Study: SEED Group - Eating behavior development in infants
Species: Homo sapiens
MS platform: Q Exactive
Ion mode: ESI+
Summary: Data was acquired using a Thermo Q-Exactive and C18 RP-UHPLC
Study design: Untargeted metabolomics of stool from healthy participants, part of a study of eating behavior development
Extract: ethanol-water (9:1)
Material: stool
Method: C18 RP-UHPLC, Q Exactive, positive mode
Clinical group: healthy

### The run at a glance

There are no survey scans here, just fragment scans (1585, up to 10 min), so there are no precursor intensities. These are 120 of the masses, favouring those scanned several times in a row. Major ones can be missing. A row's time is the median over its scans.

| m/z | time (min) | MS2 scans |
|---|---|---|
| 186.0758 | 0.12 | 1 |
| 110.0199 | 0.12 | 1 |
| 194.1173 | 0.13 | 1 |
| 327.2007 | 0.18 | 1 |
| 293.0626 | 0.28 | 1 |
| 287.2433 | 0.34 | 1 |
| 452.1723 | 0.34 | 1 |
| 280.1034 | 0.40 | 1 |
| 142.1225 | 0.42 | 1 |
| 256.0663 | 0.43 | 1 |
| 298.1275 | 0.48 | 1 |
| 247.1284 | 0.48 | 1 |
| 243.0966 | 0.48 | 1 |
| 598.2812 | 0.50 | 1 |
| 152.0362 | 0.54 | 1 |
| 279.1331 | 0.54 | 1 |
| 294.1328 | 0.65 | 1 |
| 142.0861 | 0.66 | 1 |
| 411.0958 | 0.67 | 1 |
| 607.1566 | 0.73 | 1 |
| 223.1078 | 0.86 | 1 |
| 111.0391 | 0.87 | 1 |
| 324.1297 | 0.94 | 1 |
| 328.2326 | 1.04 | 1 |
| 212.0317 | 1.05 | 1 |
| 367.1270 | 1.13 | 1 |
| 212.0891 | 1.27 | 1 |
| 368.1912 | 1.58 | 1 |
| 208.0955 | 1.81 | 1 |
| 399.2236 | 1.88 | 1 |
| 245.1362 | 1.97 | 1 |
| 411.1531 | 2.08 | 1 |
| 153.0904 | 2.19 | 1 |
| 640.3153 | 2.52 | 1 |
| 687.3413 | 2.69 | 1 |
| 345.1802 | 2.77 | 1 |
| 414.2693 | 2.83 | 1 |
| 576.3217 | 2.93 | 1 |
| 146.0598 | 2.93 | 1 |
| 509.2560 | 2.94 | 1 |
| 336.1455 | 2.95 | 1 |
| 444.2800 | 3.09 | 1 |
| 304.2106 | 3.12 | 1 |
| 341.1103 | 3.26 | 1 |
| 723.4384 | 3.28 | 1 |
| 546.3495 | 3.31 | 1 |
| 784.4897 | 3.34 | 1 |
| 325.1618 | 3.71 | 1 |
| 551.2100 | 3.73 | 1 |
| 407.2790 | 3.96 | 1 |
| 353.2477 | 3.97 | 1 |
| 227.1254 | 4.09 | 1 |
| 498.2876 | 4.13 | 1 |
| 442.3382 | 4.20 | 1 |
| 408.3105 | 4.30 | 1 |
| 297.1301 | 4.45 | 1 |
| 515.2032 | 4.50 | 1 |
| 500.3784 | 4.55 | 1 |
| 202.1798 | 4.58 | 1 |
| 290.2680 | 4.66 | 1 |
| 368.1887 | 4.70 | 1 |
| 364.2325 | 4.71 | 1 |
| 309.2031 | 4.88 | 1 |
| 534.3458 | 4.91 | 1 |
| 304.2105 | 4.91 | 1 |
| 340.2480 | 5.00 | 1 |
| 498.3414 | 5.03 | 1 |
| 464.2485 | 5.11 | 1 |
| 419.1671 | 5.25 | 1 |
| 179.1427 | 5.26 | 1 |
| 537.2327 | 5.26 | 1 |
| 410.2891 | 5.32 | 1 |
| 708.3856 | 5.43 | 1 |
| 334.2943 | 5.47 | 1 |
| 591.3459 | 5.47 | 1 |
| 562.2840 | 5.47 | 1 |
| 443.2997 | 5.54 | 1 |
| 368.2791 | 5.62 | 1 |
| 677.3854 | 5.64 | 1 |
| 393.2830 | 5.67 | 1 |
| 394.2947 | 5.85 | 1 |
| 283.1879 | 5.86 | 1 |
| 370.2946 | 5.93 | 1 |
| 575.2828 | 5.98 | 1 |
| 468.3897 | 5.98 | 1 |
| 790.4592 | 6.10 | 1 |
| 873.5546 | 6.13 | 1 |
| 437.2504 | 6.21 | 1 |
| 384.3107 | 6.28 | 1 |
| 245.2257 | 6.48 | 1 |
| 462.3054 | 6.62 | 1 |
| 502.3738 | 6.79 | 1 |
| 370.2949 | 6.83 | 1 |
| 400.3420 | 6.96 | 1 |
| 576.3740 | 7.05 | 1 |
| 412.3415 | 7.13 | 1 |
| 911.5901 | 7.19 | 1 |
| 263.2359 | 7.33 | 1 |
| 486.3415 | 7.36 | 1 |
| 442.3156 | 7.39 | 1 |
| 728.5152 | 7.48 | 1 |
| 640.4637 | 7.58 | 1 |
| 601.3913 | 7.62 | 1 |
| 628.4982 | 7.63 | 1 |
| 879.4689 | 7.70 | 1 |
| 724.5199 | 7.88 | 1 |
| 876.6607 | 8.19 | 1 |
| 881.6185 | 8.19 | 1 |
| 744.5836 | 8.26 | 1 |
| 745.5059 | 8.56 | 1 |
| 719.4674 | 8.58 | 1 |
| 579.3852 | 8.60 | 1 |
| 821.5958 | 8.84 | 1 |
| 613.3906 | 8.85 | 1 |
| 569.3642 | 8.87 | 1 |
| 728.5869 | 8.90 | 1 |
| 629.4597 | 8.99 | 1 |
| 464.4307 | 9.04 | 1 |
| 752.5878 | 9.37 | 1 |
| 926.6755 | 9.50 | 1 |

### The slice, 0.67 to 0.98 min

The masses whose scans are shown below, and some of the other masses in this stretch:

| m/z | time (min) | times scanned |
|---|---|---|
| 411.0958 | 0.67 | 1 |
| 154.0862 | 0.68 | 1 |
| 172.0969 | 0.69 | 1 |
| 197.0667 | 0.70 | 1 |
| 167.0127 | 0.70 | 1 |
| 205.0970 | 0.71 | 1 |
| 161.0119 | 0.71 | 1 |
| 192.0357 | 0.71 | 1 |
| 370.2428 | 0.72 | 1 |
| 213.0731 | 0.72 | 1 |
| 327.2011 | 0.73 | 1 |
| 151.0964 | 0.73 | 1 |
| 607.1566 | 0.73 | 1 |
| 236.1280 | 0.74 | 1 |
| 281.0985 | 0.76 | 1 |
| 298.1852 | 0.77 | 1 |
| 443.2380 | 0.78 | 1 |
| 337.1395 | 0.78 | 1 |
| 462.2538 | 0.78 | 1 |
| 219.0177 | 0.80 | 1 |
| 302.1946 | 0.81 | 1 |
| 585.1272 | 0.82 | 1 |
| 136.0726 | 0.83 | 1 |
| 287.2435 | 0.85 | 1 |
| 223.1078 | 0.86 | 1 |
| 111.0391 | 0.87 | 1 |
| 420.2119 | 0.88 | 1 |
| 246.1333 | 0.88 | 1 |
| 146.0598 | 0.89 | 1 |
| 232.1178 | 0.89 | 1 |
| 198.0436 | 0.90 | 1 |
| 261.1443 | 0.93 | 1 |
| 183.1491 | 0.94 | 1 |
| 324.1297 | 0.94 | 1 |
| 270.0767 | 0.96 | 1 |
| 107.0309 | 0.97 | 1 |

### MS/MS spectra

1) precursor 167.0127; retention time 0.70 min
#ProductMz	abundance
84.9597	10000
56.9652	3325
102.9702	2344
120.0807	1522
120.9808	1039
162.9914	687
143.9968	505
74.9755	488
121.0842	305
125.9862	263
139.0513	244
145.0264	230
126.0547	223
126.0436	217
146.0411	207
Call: Likely calcium adduct ion: CaC5H7N2O2+. Estimated probability 0.86.

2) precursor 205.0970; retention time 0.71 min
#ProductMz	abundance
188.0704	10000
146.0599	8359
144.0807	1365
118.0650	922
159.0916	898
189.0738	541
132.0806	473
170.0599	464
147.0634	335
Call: Putatively Tryptophan (C11H12N2O2, [M+H]+): NC(Cc1c[nH]c2ccccc12)C(=O)O Ambiguous: O=C(O)CNCc1c[nH]c2ccccc12 fits too.
Assigned peaks:
- m/z 118.0650 C8H8N+
- m/z 132.0806 C9H10N+
- m/z 144.0807 C10H10N+
- m/z 146.0599 C9H8NO+
- m/z 159.0916 C10H11N2+
- m/z 170.0599 C11H8NO+
- m/z 188.0704 C11H10NO2+

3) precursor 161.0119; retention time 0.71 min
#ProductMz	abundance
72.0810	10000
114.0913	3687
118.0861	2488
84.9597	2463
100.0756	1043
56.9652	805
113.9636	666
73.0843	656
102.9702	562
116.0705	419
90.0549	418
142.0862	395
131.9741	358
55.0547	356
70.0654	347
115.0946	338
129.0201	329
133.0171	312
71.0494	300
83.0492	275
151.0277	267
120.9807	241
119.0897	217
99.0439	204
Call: Likely calcium adduct ion: CaC4H9O4+. This scan alone may not settle the call. Estimated probability 0.71.

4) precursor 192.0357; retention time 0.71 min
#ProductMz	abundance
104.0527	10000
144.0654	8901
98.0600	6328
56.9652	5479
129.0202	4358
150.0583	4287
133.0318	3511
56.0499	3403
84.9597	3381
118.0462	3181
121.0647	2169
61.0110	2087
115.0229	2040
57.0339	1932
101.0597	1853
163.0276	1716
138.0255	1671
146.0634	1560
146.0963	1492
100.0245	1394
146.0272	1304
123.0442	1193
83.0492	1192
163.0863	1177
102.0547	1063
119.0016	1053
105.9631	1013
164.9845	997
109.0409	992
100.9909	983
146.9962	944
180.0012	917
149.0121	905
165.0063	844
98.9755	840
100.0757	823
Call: Formula: undetermined. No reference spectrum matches.

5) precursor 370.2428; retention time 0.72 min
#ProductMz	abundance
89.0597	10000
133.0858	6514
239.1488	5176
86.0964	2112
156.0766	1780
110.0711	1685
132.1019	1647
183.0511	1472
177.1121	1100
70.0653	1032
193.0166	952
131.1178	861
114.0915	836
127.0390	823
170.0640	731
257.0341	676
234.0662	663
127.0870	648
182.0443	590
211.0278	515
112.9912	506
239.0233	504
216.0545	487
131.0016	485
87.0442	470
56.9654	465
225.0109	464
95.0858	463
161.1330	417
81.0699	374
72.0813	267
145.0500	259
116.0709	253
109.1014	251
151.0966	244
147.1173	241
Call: Tentative composition C17H32N5O4+. Another ion of the same compound would help confirm this. Estimated probability 0.52.
Assigned peaks:
- m/z 70.0653 C4H8N+
- m/z 86.0964 C5H12N+
- m/z 87.0442 C4H7O2+
- m/z 95.0858 C7H11+
- m/z 110.0711 C5H8N3+
- m/z 114.0915 C6H12NO+
- m/z 127.0390 C6H7O3+
- m/z 127.0870 C6H11N2O+
- m/z 131.1178 C6H15N2O+
- m/z 132.1019 C6H14NO2+
- m/z 156.0766 C6H10N3O2+
- m/z 161.1330 C12H17+
- m/z 182.0443 C8H8NO4+
- m/z 183.0511 C6H7N4O3+
- m/z 239.1488 C11H19N4O2+

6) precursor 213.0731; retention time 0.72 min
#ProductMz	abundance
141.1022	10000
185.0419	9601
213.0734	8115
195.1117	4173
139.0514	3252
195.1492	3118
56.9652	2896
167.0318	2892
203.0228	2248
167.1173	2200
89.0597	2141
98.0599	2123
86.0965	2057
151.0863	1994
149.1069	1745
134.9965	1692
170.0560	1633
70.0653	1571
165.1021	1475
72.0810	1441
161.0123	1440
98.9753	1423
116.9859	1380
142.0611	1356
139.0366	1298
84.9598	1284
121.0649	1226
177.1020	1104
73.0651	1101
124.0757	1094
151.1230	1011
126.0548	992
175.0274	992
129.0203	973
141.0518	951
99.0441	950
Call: Mass differences fit C2H4 to 185.0419, C2H6O to 167.0318. By mass alone: 99.0441 C5H7O2+, 89.0597 C4H9O2+, 73.0651 C4H9O+, 70.0653 C4H8N+. Formula: undetermined. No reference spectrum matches.

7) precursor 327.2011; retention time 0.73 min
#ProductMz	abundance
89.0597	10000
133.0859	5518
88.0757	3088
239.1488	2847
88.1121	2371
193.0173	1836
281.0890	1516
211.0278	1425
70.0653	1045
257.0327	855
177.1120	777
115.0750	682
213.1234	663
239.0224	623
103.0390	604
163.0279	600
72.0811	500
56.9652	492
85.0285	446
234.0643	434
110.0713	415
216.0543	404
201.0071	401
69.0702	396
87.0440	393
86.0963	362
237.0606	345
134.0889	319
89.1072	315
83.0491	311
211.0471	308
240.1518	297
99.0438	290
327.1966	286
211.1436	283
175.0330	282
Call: By mass alone: 103.0390 C4H7O3+, 89.0597 C4H9O2+, 88.1121 C5H14N+, 88.0757 C4H10NO+, 72.0811 C4H10N+, 70.0653 C4H8N+. Formula: undetermined. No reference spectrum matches.

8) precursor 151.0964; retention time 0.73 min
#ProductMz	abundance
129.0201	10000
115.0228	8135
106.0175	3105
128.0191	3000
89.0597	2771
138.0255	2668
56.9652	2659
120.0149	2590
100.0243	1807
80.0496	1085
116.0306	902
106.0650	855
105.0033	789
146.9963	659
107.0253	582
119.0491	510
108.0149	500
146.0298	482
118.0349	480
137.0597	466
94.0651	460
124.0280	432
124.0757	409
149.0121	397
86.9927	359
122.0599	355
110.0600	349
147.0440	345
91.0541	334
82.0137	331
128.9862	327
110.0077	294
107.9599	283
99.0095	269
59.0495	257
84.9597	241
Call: Ion C6H15O4+, likely [M+H]+ of C6H14O4; structure open. Much of the strong signal is not assigned to this ion.

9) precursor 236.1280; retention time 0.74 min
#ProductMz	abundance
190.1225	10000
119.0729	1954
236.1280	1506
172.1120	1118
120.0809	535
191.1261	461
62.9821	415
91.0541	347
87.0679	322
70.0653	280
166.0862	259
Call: Ion C13H18NO3+, likely [M+H]+ of C13H17NO3; structure open. Estimated probability 0.99.
Possible structures for C13H17NO3 [M+H]+ (probability):
- CC(=O)C(C)NC(Cc1ccccc1)C(=O)O (in silico) (0.19)
- other (0.81)
Assigned peaks:
- m/z 119.0729 C8H9N+•
- m/z 120.0809 C8H10N+
- m/z 172.1120 C12H14N+
- m/z 190.1225 C12H16NO+
- m/z 236.1280 C13H18NO3+ precursor

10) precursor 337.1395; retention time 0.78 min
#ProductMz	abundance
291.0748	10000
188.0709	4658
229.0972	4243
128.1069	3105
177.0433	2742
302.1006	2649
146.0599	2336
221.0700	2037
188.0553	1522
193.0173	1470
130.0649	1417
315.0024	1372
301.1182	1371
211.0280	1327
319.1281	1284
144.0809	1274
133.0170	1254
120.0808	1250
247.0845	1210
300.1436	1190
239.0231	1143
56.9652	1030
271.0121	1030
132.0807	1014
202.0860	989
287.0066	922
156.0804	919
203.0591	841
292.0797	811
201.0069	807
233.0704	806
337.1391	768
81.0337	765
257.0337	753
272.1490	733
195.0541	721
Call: Ion C16H21N2O6+, likely [M+H]+ of C16H20N2O6; structure open. Estimated probability 0.93.
Assigned peaks:
- m/z 81.0337 C5H5O+
- m/z 120.0808 C8H10N+
- m/z 128.1069 C7H14NO+
- m/z 130.0649 C9H8N+
- m/z 132.0807 C9H10N+
- m/z 144.0809 C10H10N+
- m/z 146.0599 C9H8NO+
- m/z 156.0804 C11H10N+
- m/z 188.0553 C7H10NO5+
- m/z 188.0709 C11H10NO2+
- m/z 202.0860 C12H12NO2+
- m/z 221.0700 C14H9N2O+
- m/z 229.0972 C13H13N2O2+
- m/z 233.0704 C15H9N2O+
- m/z 247.0845 C13H13NO4+•
- m/z 291.0748 C14H13NO6+•
- m/z 301.1182 C16H17N2O4+
- m/z 302.1006 C16H16NO5+
- m/z 319.1281 C16H19N2O5+
- m/z 337.1391 C16H21N2O6+ precursor

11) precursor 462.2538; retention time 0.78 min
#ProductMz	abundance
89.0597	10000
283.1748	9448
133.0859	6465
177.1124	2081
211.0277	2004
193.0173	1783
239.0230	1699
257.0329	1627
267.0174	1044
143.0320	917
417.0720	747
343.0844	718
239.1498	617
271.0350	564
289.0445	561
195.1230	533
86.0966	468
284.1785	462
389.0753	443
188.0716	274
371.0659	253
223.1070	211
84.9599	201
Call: Ion C18H40NO12+, likely [M+NH4]+ of C18H36O12; structure open. Estimated probability 0.94.
Possible structures for C18H36O12 [M+NH4]+ (probability):
- OCCOCCOCCOCCOCCOCCOC1OC(CO)C(O)C(O)C1O (in silico) (0.20)
- other (0.80)
Assigned peaks:
- m/z 89.0597 C4H9O2+
- m/z 177.1124 C8H17O4+
- m/z 195.1230 C8H19O5+
- m/z 239.1498 C10H23O6+
- m/z 283.1748 C12H27O7+

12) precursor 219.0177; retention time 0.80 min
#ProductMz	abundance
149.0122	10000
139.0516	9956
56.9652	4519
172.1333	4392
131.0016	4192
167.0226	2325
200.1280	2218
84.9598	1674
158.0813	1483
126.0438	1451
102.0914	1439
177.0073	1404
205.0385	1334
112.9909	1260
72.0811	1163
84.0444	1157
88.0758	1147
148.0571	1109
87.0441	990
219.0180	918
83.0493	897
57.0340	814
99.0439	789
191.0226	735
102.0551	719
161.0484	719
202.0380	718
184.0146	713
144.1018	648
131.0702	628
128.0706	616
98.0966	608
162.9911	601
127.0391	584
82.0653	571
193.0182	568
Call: Mass differences fit C2H2O to 177.0073, HPO3 to 139.0516, C6H10O5 to 56.9652. By mass alone: 127.0391 C6H7O3+, 102.0551 C4H8NO2+, 87.0441 C4H7O2+, 84.0444 C4H6NO+, 83.0493 C5H7O+, 82.0653 C5H8N+, 57.0340 C3H5O+. Formula: undetermined. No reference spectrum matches.

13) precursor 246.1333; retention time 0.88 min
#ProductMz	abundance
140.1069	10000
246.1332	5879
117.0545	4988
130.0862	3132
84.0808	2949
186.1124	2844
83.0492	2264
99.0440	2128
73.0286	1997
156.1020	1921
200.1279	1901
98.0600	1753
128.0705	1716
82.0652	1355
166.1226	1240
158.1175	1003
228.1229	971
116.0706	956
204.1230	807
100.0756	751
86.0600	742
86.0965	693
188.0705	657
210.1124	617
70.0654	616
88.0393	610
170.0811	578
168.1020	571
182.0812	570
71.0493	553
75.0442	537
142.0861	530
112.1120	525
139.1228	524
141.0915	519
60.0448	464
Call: The ion is C11H20NO5+. Estimated probability 1.00.
Assigned peaks:
- m/z 60.0448 C2H6NO+
- m/z 70.0654 C4H8N+
- m/z 71.0493 C4H7O+
- m/z 73.0286 C3H5O2+
- m/z 75.0442 C3H7O2+
- m/z 82.0652 C5H8N+
- m/z 83.0492 C5H7O+
- m/z 84.0808 C5H10N+
- m/z 86.0600 C4H8NO+
- m/z 86.0965 C5H12N+
- m/z 88.0393 C3H6NO2+
- m/z 98.0600 C5H8NO+
- m/z 99.0440 C5H7O2+
- m/z 100.0756 C5H10NO+
- m/z 112.1120 C7H14N+
- m/z 116.0706 C5H10NO2+
- m/z 117.0545 C5H9O3+
- m/z 128.0705 C6H10NO2+
- m/z 130.0862 C6H12NO2+
- m/z 140.1069 C8H14NO+
- m/z 141.0915 C8H13O2+
- m/z 142.0861 C7H12NO2+
- m/z 156.1020 C8H14NO2+
- m/z 158.1175 C8H16NO2+
- m/z 166.1226 C10H16NO+
- m/z 168.1020 C9H14NO2+
- m/z 170.0811 C8H12NO3+
- m/z 182.0812 C9H12NO3+
- m/z 186.1124 C9H16NO3+
- m/z 200.1279 C10H18NO3+
- m/z 204.1230 C9H18NO4+
- m/z 210.1124 C11H16NO3+
- m/z 228.1229 C11H18NO4+
- m/z 246.1332 C11H20NO5+ precursor

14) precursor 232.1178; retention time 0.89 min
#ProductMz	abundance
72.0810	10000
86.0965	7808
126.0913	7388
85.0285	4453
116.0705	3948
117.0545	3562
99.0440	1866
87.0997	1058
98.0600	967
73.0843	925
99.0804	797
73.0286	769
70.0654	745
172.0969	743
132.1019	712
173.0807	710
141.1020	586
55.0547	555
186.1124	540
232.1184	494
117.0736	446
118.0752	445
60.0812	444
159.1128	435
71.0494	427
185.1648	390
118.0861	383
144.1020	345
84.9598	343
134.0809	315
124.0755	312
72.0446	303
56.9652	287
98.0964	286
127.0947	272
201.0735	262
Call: Ion C10H18NO5+, likely [M+H]+ of C10H17NO5; structure open. Estimated probability 0.92.
Assigned peaks:
- m/z 55.0547 C4H7+
- m/z 60.0812 C3H10N+
- m/z 70.0654 C4H8N+
- m/z 71.0494 C4H7O+
- m/z 72.0810 C4H10N+
- m/z 73.0286 C3H5O2+
- m/z 85.0285 C4H5O2+
- m/z 86.0965 C5H12N+
- m/z 98.0600 C5H8NO+
- m/z 99.0440 C5H7O2+
- m/z 99.0804 C6H11O+
- m/z 116.0705 C5H10NO2+
- m/z 117.0545 C5H9O3+
- m/z 126.0913 C7H12NO+
- m/z 132.1019 C6H14NO2+
- m/z 172.0969 C8H14NO3+
- m/z 173.0807 C8H13O4+
- m/z 186.1124 C9H16NO3+
- m/z 232.1184 C10H18NO5+ precursor

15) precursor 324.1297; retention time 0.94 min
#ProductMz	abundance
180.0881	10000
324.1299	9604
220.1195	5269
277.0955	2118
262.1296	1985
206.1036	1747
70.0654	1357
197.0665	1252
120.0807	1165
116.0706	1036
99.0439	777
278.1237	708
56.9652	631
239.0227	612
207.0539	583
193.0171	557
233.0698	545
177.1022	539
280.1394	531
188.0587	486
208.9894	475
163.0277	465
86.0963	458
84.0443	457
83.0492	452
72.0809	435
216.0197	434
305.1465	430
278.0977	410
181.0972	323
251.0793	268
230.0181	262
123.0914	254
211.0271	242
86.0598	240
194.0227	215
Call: By mass alone: 120.0807 C8H10N+, 116.0706 C5H10NO2+, 70.0654 C4H8N+. Ranked ion formulas (unconfirmed): C13H26NO4S2+ 0.11. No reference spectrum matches.

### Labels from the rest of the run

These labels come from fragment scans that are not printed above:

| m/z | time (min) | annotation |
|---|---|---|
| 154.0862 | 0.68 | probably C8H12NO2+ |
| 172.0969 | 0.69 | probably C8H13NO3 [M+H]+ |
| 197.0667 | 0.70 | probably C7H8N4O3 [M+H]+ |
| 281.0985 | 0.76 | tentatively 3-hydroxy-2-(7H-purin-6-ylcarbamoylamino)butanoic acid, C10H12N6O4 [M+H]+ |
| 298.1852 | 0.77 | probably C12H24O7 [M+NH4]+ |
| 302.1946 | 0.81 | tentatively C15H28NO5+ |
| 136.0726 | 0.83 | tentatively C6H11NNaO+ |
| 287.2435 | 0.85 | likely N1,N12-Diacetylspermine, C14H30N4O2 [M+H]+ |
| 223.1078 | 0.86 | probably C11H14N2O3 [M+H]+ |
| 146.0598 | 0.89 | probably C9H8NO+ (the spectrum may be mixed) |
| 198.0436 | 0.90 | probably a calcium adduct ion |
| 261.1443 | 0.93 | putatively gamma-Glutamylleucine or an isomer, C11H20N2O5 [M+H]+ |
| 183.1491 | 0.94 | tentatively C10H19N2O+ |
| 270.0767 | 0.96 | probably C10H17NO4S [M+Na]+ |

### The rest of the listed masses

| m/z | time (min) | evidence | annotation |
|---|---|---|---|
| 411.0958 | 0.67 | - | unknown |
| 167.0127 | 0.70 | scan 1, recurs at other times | probably a calcium adduct ion (perhaps background, or a peak's tail) |
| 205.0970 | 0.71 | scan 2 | putatively Tryptophan or an isomer, C11H12N2O2 [M+H]+ |
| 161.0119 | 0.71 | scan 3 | probably a calcium adduct ion |
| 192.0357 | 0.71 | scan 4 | unknown |
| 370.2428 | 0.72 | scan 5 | tentatively C17H32N5O4+ |
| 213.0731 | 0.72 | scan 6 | unknown |
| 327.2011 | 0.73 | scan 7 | unknown |
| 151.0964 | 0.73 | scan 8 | probably C6H14O4 [M+H]+ (the spectrum may be mixed) |
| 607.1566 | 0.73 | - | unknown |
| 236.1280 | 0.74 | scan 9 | probably C13H17NO3 [M+H]+ |
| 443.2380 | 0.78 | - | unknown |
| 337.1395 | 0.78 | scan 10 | probably C16H20N2O6 [M+H]+ |
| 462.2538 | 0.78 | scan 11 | probably C18H36O12 [M+NH4]+ |
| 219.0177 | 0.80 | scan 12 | unknown |
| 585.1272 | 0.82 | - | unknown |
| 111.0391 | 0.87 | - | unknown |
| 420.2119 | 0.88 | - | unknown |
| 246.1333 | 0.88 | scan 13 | C11H20NO5+ |
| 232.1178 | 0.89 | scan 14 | probably C10H17NO5 [M+H]+ |
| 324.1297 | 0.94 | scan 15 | unknown |
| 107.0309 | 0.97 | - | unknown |